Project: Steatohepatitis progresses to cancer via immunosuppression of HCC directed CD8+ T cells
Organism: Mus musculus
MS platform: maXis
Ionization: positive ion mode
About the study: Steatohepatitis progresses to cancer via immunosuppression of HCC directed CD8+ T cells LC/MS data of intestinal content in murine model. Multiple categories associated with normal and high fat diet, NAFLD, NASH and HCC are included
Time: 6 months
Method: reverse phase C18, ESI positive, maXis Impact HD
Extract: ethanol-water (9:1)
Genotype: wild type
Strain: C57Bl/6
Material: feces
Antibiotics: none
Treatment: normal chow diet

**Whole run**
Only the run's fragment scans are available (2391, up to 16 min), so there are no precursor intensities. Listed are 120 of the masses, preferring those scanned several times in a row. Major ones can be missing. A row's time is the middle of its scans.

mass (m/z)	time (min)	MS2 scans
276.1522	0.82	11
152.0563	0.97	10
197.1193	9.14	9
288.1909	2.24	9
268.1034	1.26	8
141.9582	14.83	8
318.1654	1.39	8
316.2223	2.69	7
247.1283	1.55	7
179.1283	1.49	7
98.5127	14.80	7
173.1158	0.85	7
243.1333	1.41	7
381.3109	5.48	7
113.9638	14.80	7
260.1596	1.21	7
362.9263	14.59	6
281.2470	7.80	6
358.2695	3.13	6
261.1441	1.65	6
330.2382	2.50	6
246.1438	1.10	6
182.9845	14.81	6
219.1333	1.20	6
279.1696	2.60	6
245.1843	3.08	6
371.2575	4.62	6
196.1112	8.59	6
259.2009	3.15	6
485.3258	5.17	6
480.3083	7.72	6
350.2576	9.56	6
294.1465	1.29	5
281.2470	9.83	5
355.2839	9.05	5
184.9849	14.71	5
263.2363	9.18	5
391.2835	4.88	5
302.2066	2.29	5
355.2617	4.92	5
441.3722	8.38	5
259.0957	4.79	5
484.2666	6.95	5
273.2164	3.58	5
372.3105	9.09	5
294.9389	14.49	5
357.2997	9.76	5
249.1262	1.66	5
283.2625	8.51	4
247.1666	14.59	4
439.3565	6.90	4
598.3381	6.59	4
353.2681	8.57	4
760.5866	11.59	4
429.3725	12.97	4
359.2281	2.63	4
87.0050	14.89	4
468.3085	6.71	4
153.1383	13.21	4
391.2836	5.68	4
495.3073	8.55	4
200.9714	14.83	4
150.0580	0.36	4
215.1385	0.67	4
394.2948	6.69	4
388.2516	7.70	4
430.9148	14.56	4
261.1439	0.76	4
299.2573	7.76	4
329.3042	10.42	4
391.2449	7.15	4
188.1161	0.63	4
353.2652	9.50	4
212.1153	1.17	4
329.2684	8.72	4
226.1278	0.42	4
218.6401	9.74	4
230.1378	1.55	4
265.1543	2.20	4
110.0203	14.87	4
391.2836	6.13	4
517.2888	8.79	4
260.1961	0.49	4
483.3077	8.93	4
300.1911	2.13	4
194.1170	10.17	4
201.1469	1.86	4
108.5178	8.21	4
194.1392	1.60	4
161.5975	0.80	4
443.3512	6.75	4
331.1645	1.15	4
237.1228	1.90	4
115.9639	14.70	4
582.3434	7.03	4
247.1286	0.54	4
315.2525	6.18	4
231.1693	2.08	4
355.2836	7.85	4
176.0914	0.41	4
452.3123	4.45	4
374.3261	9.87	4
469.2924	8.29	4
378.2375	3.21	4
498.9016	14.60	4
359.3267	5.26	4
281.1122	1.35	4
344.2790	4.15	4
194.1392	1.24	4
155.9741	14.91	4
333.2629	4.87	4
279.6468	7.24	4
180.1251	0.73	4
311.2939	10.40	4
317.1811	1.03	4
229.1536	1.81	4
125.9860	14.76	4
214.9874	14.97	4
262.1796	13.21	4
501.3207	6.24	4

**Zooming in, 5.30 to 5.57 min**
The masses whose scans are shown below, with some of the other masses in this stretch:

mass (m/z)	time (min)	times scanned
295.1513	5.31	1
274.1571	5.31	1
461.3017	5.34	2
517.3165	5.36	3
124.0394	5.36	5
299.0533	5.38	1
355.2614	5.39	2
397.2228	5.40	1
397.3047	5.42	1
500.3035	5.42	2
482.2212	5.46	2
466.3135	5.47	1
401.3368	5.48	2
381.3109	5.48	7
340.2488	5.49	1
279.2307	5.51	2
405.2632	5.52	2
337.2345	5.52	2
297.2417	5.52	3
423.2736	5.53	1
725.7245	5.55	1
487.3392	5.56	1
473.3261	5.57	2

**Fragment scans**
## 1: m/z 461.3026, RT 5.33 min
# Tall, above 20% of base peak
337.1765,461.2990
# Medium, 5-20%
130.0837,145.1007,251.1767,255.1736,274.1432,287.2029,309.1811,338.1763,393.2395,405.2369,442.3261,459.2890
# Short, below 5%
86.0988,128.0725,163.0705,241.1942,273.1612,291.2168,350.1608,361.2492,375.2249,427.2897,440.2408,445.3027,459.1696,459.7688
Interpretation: Losses from the precursor: C5H8 to 393.2395. Fragments with one fitting formula: 145.1007 C11H13+. No confident formula. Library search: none.

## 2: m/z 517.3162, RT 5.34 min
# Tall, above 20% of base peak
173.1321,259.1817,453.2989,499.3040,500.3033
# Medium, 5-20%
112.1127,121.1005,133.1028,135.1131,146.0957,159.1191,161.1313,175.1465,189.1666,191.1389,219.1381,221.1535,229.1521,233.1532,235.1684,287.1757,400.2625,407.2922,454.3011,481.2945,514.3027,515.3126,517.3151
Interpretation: Ion C30H45O7+, likely [M+H]+ of C30H44O7; structure open.

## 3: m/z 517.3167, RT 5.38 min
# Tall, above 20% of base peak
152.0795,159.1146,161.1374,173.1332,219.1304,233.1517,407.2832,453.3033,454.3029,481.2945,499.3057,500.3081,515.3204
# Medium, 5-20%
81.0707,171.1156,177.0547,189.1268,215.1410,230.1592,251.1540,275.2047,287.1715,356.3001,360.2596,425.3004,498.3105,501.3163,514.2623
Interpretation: Losses from the precursor: H2O to 499.3057, 2 H2O to 481.2945, CH2O2 + H2O to 453.3033. Ion formula C30H45O7+; adduct and structure open. This scan alone may not settle the call.

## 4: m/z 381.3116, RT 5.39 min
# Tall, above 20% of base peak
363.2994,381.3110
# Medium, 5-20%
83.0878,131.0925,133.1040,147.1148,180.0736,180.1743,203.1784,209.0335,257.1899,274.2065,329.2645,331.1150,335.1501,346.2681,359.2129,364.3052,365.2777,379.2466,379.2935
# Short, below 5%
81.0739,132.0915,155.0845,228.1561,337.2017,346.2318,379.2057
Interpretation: Best ion formula, uncertain: C22H41N2O3+.

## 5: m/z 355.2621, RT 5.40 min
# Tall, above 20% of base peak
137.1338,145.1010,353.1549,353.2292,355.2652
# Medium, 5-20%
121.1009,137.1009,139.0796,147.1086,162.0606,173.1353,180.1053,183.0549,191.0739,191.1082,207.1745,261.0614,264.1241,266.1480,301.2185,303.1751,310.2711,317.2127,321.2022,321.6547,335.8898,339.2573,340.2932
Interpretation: Best ion formula, uncertain: C24H35O2+. Much of the strong signal is not assigned to this ion.

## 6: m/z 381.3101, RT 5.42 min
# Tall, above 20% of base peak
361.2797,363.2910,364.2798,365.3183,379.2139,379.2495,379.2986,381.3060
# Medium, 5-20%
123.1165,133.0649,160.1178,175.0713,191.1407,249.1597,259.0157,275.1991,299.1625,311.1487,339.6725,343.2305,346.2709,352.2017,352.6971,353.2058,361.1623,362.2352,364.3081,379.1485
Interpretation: Fragments with one fitting formula: 123.1165 C9H15+. No confident formula. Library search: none.

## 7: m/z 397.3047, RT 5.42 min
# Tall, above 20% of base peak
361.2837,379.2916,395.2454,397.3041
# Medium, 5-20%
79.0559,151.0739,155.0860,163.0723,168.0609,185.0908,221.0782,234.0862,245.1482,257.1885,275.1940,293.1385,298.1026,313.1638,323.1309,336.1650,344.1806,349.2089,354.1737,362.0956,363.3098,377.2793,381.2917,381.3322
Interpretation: Losses from the precursor: 2 H2O to 361.2837. Best ion formula, uncertain: C22H41N2O4+. This spectrum alone may not be enough to confirm it.

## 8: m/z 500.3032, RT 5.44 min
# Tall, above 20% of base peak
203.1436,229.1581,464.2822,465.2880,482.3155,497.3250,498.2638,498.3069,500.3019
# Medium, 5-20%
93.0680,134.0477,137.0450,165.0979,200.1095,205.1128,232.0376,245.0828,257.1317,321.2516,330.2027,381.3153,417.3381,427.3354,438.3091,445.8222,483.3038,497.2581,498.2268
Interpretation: Losses from the precursor: 2 H2O to 464.2822. Best ion formula, uncertain: C26H46NO6S+.

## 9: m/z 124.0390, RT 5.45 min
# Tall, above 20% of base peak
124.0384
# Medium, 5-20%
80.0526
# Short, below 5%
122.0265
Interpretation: Best ion formula, uncertain: C6H6NO2+. This scan alone may not settle the call.

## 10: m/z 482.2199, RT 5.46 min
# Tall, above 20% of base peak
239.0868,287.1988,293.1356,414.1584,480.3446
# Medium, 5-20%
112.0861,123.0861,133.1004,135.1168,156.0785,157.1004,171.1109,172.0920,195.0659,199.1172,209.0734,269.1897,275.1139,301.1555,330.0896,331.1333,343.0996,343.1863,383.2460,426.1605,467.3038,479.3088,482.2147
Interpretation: Losses from the precursor: C5H8 to 414.1584. Fragments with one fitting formula: 157.1004 C12H13+, 135.1168 C10H15+, 133.1004 C10H13+, 112.0861 C5H10N3+. No confident formula. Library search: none.

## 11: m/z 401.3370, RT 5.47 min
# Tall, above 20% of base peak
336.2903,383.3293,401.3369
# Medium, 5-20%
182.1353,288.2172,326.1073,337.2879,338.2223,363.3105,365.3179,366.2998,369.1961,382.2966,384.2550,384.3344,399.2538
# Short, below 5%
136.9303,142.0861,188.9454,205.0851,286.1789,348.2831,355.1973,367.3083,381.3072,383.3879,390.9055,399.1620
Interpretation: Losses from the precursor: H2O + NH3 to 366.2998, 2 H2O to 365.3179. Best ion formula, uncertain: C22H45N2O4+.

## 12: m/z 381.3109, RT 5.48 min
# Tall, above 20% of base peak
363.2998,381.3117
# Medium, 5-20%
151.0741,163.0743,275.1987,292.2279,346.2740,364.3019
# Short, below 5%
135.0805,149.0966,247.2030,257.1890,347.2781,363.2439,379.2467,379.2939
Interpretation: Losses from the precursor: H2O to 363.2998, H2O + NH3 to 346.2740. Best ion formula, uncertain: C22H41N2O3+.

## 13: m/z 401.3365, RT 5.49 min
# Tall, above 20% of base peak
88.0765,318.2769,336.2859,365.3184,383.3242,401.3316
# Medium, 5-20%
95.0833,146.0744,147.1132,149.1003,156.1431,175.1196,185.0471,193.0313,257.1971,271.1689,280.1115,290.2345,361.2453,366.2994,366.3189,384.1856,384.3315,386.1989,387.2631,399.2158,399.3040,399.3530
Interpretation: Losses from the precursor: H2O + NH3 to 366.2994. Fragments with one fitting formula: 88.0765 C4H10NO+. No confident formula. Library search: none.

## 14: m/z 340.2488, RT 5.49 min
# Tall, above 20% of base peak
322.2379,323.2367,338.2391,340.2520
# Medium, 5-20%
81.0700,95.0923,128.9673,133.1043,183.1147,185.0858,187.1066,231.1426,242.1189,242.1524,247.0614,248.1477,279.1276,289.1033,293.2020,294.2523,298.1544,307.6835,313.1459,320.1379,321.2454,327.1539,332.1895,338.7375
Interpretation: Losses from the precursor: H2O to 322.2379. Fragments with one fitting formula: 81.0700 C6H9+. No confident formula. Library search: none.

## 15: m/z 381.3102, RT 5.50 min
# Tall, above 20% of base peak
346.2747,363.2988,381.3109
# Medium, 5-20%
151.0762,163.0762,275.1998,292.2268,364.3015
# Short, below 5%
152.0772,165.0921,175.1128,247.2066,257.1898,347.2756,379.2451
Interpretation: Losses from the precursor: H2O to 363.2988, H2O + NH3 to 346.2747. Best ion formula, uncertain: C22H41N2O3+.

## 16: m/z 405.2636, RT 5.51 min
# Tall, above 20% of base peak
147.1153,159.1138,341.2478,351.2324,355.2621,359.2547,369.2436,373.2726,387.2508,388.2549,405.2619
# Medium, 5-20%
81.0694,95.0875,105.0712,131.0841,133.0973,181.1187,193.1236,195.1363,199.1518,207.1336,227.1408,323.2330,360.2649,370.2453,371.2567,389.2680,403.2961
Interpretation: Losses from the precursor: 2 H2O to 369.2436, 3 H2O to 351.2324, CH2O2 + H2O to 341.2478. Ion C24H37O5+, likely [M+H]+ of C24H36O5; structure open.

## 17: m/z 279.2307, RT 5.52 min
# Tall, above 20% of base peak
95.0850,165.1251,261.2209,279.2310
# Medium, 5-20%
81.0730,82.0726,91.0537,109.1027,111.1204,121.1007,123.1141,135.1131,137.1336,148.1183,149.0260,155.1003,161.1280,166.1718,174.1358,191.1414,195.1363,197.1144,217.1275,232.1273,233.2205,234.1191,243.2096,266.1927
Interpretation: Losses from the precursor: H2O to 261.2209, 2 H2O to 243.2096. Ion formula C18H31O2+; adduct and structure open.

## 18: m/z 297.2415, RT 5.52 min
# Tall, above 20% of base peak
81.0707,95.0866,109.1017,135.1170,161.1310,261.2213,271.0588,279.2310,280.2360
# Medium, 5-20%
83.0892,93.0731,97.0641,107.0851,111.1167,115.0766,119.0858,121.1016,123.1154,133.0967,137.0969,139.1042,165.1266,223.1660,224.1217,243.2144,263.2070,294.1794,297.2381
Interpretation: Ion formula C18H33O3+; adduct and structure open.

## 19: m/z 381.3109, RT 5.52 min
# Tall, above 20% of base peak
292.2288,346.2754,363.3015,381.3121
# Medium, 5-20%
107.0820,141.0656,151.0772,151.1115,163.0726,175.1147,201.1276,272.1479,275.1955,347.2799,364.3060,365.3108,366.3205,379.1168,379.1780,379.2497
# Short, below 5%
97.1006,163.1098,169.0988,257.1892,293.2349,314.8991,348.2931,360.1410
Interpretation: Losses from the precursor: H2O to 363.3015, H2O + NH3 to 346.2754. Best ion formula, uncertain: C22H41N2O3+.

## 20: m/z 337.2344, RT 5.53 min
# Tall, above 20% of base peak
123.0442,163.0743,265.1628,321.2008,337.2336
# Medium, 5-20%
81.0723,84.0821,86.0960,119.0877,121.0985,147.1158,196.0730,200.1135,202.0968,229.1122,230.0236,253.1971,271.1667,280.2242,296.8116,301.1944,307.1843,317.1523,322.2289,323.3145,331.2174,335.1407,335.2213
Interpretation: Fragments with one fitting formula: 147.1158 C11H15+, 123.0442 C7H7O2+, 86.0960 C5H12N+. Commonly read as 86.0960 (leucine or isoleucine immonium), though other structures fit. No confident formula. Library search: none.

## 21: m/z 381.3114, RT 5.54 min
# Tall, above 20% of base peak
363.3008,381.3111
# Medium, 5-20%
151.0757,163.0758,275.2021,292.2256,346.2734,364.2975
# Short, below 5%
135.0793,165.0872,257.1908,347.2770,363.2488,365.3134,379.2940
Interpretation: Losses from the precursor: H2O to 363.3008, H2O + NH3 to 346.2734. Best ion formula, uncertain: C22H41N2O3+.

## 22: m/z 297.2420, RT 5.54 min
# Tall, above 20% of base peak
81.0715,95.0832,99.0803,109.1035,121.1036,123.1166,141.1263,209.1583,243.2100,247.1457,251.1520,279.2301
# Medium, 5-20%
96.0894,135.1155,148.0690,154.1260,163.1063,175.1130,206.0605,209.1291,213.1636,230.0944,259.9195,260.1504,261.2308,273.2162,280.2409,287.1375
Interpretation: Losses from the precursor: 3 H2O to 243.2100. Fragments with one fitting formula: 123.1166 C9H15+. No confident formula. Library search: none.

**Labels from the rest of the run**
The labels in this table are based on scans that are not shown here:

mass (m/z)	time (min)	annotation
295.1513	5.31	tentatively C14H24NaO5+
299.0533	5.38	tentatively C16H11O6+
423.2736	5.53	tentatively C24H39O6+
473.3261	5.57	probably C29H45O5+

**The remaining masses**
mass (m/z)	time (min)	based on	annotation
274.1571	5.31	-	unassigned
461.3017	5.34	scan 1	unassigned
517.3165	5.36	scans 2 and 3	probably C30H44O7 [M+H]+
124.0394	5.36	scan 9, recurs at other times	tentatively C6H6NO2+ (perhaps background, or a peak's tail)
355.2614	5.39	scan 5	tentatively C24H35O2+ (the spectrum may be mixed)
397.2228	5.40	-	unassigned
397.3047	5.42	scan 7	tentatively C22H41N2O4+
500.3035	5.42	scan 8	tentatively C26H46NO6S+
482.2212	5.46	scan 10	unassigned
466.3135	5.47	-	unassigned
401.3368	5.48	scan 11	tentatively C22H45N2O4+
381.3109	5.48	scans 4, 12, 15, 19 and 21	tentatively C22H41N2O3+
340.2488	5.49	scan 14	unassigned
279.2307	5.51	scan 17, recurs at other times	probably C18H31O2+ (perhaps background, or a peak's tail)
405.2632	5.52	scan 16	probably C24H36O5 [M+H]+
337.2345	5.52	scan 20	unassigned
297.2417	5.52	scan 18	C18H33O3+
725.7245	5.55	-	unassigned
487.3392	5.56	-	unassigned